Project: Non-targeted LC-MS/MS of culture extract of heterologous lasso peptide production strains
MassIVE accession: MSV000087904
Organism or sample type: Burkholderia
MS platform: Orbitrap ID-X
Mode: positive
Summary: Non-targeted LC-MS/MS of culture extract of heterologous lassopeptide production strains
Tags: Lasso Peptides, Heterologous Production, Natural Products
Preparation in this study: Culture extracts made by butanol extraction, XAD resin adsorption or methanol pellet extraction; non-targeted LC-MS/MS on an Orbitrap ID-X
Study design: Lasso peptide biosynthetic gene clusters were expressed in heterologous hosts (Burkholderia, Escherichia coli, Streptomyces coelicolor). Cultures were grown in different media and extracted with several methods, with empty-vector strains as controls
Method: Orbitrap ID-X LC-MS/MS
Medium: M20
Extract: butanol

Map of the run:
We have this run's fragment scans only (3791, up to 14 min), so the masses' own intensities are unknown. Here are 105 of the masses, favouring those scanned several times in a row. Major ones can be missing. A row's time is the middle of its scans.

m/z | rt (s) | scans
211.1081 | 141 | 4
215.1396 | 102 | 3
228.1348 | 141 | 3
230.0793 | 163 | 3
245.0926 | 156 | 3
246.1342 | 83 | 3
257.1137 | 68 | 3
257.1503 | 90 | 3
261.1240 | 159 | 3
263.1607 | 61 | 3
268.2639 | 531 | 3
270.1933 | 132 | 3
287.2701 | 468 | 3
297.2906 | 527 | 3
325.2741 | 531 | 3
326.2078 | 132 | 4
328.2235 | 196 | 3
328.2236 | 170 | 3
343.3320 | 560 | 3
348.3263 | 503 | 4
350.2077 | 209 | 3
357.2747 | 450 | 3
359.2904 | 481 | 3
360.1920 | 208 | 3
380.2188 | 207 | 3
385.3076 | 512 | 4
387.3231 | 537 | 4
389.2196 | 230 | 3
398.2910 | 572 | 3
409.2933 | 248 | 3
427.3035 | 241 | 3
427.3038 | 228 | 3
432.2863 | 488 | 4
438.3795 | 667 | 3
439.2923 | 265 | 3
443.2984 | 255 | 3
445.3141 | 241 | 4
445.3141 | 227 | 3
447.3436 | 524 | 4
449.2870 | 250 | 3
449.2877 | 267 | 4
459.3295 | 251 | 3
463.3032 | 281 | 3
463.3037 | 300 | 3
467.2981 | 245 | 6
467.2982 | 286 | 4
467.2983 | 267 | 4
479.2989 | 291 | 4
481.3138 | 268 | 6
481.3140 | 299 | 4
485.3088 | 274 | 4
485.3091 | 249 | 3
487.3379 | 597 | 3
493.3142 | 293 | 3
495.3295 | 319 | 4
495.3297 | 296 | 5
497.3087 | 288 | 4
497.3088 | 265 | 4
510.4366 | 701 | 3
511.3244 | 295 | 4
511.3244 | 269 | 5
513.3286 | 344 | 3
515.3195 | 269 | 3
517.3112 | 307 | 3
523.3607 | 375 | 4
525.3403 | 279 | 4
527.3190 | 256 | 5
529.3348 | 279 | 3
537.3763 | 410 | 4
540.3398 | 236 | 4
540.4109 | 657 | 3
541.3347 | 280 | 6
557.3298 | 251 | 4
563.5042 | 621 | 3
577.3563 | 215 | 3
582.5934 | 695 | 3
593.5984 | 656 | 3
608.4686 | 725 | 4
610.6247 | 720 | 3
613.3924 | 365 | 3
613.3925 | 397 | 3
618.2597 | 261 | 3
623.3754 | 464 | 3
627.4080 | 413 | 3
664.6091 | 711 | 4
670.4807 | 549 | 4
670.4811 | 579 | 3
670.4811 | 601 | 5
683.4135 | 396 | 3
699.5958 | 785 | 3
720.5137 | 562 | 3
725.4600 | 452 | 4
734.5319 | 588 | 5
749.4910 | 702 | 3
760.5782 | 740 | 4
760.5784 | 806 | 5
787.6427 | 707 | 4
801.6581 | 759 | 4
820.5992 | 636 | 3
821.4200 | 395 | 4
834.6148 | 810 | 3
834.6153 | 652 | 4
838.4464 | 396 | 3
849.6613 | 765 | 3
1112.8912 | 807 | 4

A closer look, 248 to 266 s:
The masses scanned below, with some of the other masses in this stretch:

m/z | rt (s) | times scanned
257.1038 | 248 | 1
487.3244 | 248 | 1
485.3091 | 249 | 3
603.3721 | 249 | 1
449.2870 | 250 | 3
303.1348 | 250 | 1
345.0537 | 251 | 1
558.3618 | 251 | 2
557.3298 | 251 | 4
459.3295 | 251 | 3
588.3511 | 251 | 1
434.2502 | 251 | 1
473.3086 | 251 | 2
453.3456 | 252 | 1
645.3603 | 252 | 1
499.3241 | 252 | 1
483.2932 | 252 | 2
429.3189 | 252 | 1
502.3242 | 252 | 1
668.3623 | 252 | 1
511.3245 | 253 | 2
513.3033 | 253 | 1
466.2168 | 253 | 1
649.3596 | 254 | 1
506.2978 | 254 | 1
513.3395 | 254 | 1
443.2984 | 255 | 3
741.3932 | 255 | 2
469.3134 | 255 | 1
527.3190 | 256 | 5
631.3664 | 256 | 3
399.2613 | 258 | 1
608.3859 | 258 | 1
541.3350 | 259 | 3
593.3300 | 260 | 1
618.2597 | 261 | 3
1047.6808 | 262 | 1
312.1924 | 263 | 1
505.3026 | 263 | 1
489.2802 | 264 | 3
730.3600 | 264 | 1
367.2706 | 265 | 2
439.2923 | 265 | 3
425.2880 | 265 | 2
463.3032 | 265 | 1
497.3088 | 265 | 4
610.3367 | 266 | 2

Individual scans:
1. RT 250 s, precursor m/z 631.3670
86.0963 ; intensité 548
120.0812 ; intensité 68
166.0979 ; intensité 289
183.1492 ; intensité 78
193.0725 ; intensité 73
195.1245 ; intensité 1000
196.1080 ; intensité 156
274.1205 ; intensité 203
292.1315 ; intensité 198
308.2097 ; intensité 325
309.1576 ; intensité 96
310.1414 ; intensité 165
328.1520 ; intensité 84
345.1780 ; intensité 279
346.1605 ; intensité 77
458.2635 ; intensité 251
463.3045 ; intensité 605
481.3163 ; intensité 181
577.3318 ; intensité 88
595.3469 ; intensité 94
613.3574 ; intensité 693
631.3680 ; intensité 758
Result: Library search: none. No confident formula. Low-mass fragments fit 120.0812 C8H10N+, 86.0963 C5H12N+. Often a marker: 86.0963 (leucine or isoleucine immonium); isomers are possible.

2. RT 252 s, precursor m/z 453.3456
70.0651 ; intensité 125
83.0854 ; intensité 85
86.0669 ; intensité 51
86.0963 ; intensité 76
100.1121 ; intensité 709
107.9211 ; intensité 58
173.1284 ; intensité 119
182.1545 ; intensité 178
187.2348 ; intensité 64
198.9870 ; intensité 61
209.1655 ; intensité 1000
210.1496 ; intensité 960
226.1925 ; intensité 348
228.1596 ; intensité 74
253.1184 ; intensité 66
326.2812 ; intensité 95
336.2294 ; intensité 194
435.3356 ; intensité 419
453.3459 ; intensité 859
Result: Ion formula C24H45N4O4+; adduct and structure open. Likely class: Lactams.
Fragment ions:
70.0651 C4H8N+
83.0854 C6H11+
86.0963 C5H12N+
100.1121 C6H14N+
173.1284 C8H17N2O2+
182.1545 C11H20NO+
209.1655 C12H21N2O+
210.1496 C12H20NO2+
228.1596 C12H22NO3+
253.1184 C12H17N2O4+
326.2812 C18H36N3O2+ loss of C6H9NO2
453.3459 precursor

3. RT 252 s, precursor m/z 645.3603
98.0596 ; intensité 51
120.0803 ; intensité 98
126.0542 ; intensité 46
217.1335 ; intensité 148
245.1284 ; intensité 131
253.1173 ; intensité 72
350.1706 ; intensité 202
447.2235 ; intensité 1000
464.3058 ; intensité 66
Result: C32H49N6O8+; most likely C32H48N6O8 as [M+H]+. No structure assigned. Likely class: Polypeptides.
Fragment ions:
98.0596 C5H8NO+
120.0803 C8H10N+
126.0542 C6H8NO2+
217.1335 C13H17N2O+
245.1284 C14H17N2O2+
350.1706 C17H24N3O5+
447.2235 C22H31N4O6+ loss of C10H18N2O2
464.3058 C20H42N5O7+ loss of C12H7NO
Structure candidates for C32H48N6O8 [M+H]+, most likely first:
CC(C)C(N)C(=O)NC(C(=O)N1CCCC1C(=O)N1CCCC1C(=O)NC(Cc1ccccc1)C(=O)NC(CO)C(=O)O)C(C)C (in silico), p=0.09
CCC(N)C(=O)NC(C(=O)N1CCCC1C(=O)N1CCCC1C(=O)NC(Cc1ccccc1)C(=O)NC(CO)C(=O)O)C(C)CC (in silico), p=0.05
none of these, p=0.86

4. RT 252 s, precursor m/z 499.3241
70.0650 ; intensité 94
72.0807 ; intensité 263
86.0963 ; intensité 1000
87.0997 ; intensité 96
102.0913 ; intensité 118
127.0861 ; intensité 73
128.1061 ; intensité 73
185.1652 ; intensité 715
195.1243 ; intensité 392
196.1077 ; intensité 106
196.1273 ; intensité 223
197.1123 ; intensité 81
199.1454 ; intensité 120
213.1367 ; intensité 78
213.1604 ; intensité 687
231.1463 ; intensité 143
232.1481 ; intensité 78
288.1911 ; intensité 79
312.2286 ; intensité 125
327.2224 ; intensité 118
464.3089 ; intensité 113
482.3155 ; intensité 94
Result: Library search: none. No confident formula. Low-mass fragments fit 102.0913 C5H12NO+, 86.0963 C5H12N+, 72.0807 C4H10N+, 70.0650 C4H8N+. Often a marker: 86.0963 (leucine or isoleucine immonium); isomers are possible.

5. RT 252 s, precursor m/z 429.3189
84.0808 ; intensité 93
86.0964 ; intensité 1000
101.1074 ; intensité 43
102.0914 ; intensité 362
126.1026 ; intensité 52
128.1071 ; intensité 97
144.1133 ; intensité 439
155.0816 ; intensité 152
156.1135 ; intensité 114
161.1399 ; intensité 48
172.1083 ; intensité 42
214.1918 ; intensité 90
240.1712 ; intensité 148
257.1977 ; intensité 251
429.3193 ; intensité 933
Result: C20H41N6O4+; most likely C20H40N6O4 as [M+H]+. No structure assigned. Likely class: Carboxylic acids and derivatives.
Fragment ions:
84.0808 C5H10N+
86.0964 C5H12N+
101.1074 C5H13N2+
102.0914 C5H12NO+
126.1026 C6H12N3+
128.1071 C7H14NO+
144.1133 C6H14N3O+
155.0816 C7H11N2O2+
156.1135 C7H14N3O+
161.1399 C6H17N4O+
172.1083 C7H14N3O2+
214.1918 C11H24N3O+
240.1712 C12H22N3O2+ loss of C8H19N3O2
257.1977 C12H25N4O2+ loss of C8H16N2O2
429.3193 precursor
Structure candidates for C20H40N6O4 [M+H]+, most likely first:
Acetyl-leucyl-leucyl-argininol, CC(=O)NC(CC(C)C)C(=O)NC(CC(C)C)C(=O)NC(CO)CCCNC(=N)N, p=0.19
Acetyl-leucyl-isoleucyl-argininol, CCC(C)C(NC(=O)C(CC(C)C)NC(C)=O)C(=O)NC(CO)CCCNC(=N)N, p=0.10
none of these, p=0.71

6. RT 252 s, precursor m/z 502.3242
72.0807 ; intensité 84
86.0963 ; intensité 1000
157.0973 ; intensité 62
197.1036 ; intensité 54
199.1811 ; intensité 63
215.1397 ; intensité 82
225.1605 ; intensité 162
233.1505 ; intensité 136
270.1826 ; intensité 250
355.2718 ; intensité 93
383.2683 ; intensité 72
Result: C23H44N5O7+; most likely C23H43N5O7 as [M+H]+. No structure assigned.
Fragment ions:
72.0807 C4H10N+
86.0963 C5H12N+
157.0973 C7H13N2O2+
197.1036 C8H13N4O2+
199.1811 C11H23N2O+
215.1397 C10H19N2O3+
225.1605 C12H21N2O2+
233.1505 C10H21N2O4+

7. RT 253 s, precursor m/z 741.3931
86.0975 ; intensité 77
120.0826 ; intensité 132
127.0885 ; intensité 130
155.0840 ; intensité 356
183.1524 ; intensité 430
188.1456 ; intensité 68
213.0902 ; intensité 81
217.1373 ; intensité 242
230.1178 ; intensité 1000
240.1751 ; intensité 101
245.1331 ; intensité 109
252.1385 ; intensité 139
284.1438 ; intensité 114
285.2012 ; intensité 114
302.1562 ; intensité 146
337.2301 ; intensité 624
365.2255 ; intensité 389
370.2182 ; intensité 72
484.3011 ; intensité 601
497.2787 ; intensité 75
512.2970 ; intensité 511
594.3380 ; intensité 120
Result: C36H53N8O9+; most likely C36H52N8O9 as [M+H]+. No structure assigned.
Fragment ions:
213.0902 C14H13O2+
230.1178 C14H16NO2+
240.1751 C17H22N+
245.1331 C19H17+
252.1385 C17H18NO+
284.1438 C21H18N+
337.2301 C11H29N8O4+
497.2787 C32H37N2O3+
Structure candidates for C36H52N8O9 [M+H]+, most likely first:
CCC(C)C(NC(=O)C1CCCN1C(=O)CNC(=O)C1CCCN1C(=O)C(N)Cc1ccccc1)C(=O)N1CCCC1C(=O)NC(CC(N)=O)C(=O)O, p=0.47
none of these, p=0.53

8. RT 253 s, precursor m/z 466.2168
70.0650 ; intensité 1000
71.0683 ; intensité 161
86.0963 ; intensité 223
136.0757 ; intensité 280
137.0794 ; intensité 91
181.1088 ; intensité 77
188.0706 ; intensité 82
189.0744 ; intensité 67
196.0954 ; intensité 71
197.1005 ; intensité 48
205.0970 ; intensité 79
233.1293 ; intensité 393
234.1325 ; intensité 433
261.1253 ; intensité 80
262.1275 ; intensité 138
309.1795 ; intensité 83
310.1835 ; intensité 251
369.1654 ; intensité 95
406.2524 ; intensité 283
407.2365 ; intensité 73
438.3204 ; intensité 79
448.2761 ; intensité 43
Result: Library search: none. No confident formula. Low-mass fragments fit 136.0757 C8H10NO+, 86.0963 C5H12N+, 70.0650 C4H8N+. Often a marker: 136.0757 (tyrosine immonium), 86.0963 (leucine or isoleucine immonium), 70.0650 (proline immonium); isomers are possible.

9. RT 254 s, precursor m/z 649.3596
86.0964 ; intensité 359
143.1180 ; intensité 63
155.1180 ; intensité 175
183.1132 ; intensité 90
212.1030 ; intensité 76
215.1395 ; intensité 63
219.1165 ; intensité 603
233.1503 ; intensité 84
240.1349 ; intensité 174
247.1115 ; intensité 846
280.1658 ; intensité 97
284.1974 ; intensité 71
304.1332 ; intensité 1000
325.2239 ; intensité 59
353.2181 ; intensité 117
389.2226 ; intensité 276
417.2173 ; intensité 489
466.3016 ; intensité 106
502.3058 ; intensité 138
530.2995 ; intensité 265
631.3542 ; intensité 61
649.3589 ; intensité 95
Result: Tentative composition C28H53N6O9S+. Likely class: Carboxylic acids and derivatives.
Fragment ions:
86.0964 C5H12N+
143.1180 C7H15N2O+
155.1180 C8H15N2O+
183.1132 C9H15N2O2+
212.1030 C9H14N3O3+
215.1395 C10H19N2O3+
240.1349 C11H18N3O3+
280.1658 C14H22N3O3+
284.1974 C14H26N3O3+
325.2239 C16H29N4O3+
417.2173 C18H33N4O5S+
649.3589 precursor
Structure candidates for C28H52N6O9S [M+H]+, most likely first:
CCC(C)C(NC(=O)C(N)CO)C(=O)NC(CS)C(=O)NC(CC(C)C)C(=O)NC(C(=O)NC(C(=O)O)C(C)O)C(C)CC (in silico), p=0.11
CCC(C)C(NC(=O)C(CCS(C)=O)NC(=O)C(N)C(C)C)C(=O)NC(CO)C(=O)NC(C)C(=O)NC(CC(C)C)C(=O)O (in silico), p=0.03
none of these, p=0.86

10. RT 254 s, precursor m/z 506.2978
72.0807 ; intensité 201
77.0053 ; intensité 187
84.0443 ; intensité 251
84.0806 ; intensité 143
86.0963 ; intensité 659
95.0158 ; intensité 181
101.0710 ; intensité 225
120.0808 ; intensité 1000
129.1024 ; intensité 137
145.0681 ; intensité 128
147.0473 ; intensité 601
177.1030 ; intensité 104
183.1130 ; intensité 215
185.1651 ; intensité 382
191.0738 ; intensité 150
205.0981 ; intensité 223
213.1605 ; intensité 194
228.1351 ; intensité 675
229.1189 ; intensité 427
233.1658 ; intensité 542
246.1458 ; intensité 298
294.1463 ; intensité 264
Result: Tentative composition C25H40N5O6+.
Fragment ions:
72.0807 C4H10N+
84.0443 C4H6NO+
84.0806 C5H10N+
86.0963 C5H12N+
101.0710 C4H9N2O+
120.0808 C8H10N+
129.1024 C6H13N2O+
177.1030 C10H13N2O+
183.1130 C9H15N2O2+
185.1651 C10H21N2O+
191.0738 C14H9N+•
205.0981 C11H13N2O2+
213.1605 C11H21N2O2+
228.1351 C10H18N3O3+
229.1189 C10H17N2O4+
233.1658 C14H21N2O+
246.1458 C10H20N3O4+
294.1463 C16H22O5+•

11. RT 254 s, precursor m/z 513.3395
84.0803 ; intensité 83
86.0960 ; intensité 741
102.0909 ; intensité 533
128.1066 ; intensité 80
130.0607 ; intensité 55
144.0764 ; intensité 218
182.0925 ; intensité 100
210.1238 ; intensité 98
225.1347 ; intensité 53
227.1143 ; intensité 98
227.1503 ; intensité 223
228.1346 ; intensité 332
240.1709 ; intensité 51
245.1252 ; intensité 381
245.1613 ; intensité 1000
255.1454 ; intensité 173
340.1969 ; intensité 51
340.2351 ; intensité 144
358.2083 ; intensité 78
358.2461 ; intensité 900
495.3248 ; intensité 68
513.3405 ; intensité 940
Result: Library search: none. No confident formula. Low-mass fragments fit 144.0764 C5H10N3O2+, 86.0960 C5H12N+, 84.0803 C5H10N+. Often a marker: 86.0960 (leucine or isoleucine immonium); isomers are possible.

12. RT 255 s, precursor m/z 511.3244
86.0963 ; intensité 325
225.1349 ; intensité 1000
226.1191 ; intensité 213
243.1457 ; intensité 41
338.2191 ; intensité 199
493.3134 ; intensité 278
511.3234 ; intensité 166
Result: Tentative composition C24H43N6O6+. Likely class: Carboxylic acids and derivatives.
Fragment ions:
86.0963 C5H12N+
225.1349 C10H17N4O2+
226.1191 C10H16N3O3+
243.1457 C10H19N4O3+
338.2191 C16H28N5O3+ loss of C8H15NO3
493.3134 C24H41N6O5+ loss of H2O
511.3234 precursor

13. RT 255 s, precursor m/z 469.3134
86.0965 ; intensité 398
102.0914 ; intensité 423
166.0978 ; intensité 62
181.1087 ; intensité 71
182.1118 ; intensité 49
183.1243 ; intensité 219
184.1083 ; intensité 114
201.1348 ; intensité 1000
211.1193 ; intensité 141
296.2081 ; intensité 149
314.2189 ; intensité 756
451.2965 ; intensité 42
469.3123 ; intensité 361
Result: Tentative composition C22H41N6O5+. This ion alone may not settle the call.
Fragment ions:
86.0965 C5H12N+
102.0914 C5H12NO+
166.0978 C8H12N3O+
181.1087 C8H13N4O+
183.1243 C8H15N4O+
184.1083 C8H14N3O2+
201.1348 C8H17N4O2+
211.1193 C9H15N4O2+
296.2081 C14H26N5O2+ loss of C8H15NO3
314.2189 C14H28N5O3+ loss of C8H13NO2
469.3123 precursor

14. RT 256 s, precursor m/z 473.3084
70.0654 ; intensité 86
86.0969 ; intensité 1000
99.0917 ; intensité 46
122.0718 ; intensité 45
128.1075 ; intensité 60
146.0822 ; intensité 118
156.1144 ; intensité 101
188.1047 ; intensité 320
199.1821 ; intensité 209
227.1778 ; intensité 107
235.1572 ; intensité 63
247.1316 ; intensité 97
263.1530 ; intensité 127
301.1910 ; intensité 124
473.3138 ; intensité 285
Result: C21H41N6O6+; most likely C21H40N6O6 as [M+H]+. No structure assigned.
Fragment ions:
70.0654 C4H8N+
86.0969 C5H12N+
99.0917 C5H11N2+
122.0718 C6H8N3+
128.1075 C7H14NO+
301.1910 C18H25N2O2+
473.3138 precursor

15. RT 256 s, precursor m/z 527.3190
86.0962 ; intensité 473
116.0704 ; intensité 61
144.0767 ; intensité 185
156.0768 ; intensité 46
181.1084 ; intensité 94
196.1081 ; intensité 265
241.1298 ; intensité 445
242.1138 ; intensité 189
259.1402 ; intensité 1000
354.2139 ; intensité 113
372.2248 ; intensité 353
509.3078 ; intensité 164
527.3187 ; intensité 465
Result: Tentative composition C24H43N6O7+.
Fragment ions:
86.0962 C5H12N+
116.0704 C5H10NO2+
144.0767 C5H10N3O2+
156.0768 C6H10N3O2+
181.1084 C8H13N4O+
196.1081 C9H14N3O2+
241.1298 C10H17N4O3+
242.1138 C10H16N3O4+
259.1402 C10H19N4O4+
354.2139 C16H28N5O4+ loss of C8H15NO3
372.2248 C16H30N5O5+ loss of C8H13NO2
509.3078 C24H41N6O6+ loss of H2O
527.3187 precursor

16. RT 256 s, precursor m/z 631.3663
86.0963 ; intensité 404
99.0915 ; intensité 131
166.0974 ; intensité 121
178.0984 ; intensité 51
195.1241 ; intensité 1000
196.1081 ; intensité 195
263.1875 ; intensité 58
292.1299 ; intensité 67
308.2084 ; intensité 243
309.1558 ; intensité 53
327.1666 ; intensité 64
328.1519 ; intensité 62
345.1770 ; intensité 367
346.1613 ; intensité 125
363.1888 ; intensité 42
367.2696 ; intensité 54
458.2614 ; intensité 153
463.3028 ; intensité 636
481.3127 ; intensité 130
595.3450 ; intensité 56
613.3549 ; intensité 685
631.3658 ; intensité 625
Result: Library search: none. Ranked ion formulas (unconfirmed): C28H51N6O10+ 0.24. Neutral losses: H2O to 613.3549. Low-mass fragments fit 166.0974 C8H12N3O+, 99.0915 C5H11N2+, 86.0963 C5H12N+. Often a marker: 86.0963 (leucine or isoleucine immonium); isomers are possible.

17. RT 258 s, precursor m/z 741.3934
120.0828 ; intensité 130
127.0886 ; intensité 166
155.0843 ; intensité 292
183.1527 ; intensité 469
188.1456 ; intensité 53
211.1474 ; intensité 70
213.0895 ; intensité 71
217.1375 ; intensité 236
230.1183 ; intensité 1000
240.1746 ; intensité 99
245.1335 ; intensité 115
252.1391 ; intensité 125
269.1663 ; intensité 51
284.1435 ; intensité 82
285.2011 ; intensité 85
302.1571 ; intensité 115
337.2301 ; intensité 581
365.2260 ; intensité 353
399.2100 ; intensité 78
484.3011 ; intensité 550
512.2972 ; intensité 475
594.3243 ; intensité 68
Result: C36H53N8O9+; most likely C36H52N8O9 as [M+H]+. No structure assigned.
Fragment ions:
211.1474 C16H19+
230.1183 C14H16NO2+
240.1746 C17H22N+
245.1335 C19H17+
252.1391 C17H18NO+
284.1435 C21H18N+
337.2301 C11H29N8O4+
594.3243 C27H44N7O8+ loss of C9H9NO
Structure candidates for C36H52N8O9 [M+H]+, most likely first:
CCC(C)C(NC(=O)C1CCCN1C(=O)CNC(=O)C1CCCN1C(=O)C(N)Cc1ccccc1)C(=O)N1CCCC1C(=O)NC(CC(N)=O)C(=O)O, p=0.48
none of these, p=0.52

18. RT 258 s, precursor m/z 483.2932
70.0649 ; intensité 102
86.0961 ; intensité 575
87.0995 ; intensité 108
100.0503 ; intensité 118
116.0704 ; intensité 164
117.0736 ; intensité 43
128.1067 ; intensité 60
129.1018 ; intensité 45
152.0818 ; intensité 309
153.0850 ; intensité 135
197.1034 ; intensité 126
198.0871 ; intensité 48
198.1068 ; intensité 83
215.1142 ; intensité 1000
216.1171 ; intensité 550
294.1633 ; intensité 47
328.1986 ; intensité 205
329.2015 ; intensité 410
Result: Tentative composition C22H39N6O6+.
Fragment ions:
70.0649 C4H8N+
86.0961 C5H12N+
100.0503 C3H6N3O+
116.0704 C5H10NO2+
128.1067 C7H14NO+
129.1018 C6H13N2O+
152.0818 C7H10N3O+
197.1034 C8H13N4O2+
198.0871 C8H12N3O3+
215.1142 C8H15N4O3+
328.1986 C14H26N5O4+ loss of C8H13NO2

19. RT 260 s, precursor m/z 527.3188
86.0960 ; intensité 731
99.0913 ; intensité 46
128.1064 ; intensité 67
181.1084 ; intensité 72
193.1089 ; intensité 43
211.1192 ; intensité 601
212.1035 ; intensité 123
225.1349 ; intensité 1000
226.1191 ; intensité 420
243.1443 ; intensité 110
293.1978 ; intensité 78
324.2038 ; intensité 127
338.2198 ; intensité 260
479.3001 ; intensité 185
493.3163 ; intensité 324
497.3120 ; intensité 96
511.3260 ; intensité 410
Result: Tentative composition C24H43N6O7+. A better scan would help confirm this.
Fragment ions:
86.0960 C5H12N+
99.0913 C5H11N2+
128.1064 C7H14NO+
181.1084 C8H13N4O+
193.1089 C9H13N4O+
211.1192 C9H15N4O2+
212.1035 C9H14N3O3+
225.1349 C10H17N4O2+
226.1191 C10H16N3O3+
243.1443 C10H19N4O3+
293.1978 C15H25N4O2+
324.2038 C15H26N5O3+

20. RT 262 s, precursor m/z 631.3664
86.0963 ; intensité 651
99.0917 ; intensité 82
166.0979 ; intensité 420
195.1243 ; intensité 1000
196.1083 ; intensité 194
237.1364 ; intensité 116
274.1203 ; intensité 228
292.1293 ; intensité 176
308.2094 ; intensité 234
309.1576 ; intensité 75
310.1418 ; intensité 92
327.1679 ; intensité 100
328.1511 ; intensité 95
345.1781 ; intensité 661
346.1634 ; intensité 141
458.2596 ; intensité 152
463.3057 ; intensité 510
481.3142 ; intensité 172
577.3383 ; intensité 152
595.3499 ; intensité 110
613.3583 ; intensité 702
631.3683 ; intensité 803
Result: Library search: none. Ranked ion formulas (unconfirmed): C28H51N6O10+ 0.14. Low-mass fragments fit 99.0917 C5H11N2+, 86.0963 C5H12N+. Often a marker: 86.0963 (leucine or isoleucine immonium); isomers are possible.

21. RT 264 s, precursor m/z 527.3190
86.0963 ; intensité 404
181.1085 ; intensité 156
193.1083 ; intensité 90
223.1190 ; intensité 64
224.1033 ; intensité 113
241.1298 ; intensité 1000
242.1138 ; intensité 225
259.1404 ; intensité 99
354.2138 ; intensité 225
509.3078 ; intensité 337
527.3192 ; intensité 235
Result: Tentative composition C24H43N6O7+.
Fragment ions:
86.0963 C5H12N+
181.1085 C8H13N4O+
193.1083 C9H13N4O+
223.1190 C10H15N4O2+
224.1033 C10H14N3O3+
241.1298 C10H17N4O3+
242.1138 C10H16N3O4+
259.1404 C10H19N4O4+
354.2138 C16H28N5O4+ loss of C8H15NO3
509.3078 C24H41N6O6+ loss of H2O
527.3192 precursor

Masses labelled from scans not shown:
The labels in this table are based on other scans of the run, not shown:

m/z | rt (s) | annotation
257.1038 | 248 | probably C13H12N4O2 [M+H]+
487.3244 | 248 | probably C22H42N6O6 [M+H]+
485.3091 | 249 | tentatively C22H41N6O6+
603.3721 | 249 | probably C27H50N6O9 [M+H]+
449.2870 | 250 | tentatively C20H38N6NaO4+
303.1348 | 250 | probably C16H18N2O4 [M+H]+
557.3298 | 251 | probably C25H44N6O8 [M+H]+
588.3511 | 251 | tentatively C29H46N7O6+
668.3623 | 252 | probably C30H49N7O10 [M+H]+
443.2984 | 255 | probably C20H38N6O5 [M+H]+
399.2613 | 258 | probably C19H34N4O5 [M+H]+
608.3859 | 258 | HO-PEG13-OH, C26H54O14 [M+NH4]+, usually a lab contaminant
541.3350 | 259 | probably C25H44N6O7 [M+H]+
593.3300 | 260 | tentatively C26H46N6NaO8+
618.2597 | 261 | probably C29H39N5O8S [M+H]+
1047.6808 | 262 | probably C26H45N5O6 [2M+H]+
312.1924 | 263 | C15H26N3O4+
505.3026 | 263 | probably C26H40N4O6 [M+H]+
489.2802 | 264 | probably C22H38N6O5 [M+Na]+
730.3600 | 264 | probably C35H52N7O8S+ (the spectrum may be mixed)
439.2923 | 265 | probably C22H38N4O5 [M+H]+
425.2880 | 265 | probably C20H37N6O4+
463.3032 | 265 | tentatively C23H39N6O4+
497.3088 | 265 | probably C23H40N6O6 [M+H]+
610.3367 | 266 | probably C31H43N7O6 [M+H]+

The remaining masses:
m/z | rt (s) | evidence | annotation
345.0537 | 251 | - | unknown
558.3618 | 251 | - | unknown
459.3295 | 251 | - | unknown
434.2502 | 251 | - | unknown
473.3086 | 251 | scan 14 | probably C21H40N6O6 [M+H]+
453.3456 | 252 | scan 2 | C24H45N4O4+
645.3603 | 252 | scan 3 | probably C32H48N6O8 [M+H]+
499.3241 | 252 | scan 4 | unknown
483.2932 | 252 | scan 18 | tentatively C22H39N6O6+
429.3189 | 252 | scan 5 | probably C20H40N6O4 [M+H]+
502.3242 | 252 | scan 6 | probably C23H43N5O7 [M+H]+
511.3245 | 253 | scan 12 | tentatively C24H43N6O6+
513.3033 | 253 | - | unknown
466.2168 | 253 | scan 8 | unknown
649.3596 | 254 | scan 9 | tentatively C28H53N6O9S+
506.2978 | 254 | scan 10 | tentatively C25H40N5O6+
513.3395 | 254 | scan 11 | unknown
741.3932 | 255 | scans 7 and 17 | probably C36H52N8O9 [M+H]+
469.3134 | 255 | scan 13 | tentatively C22H41N6O5+
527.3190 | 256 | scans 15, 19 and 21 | tentatively C24H43N6O7+
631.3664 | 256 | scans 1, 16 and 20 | unknown
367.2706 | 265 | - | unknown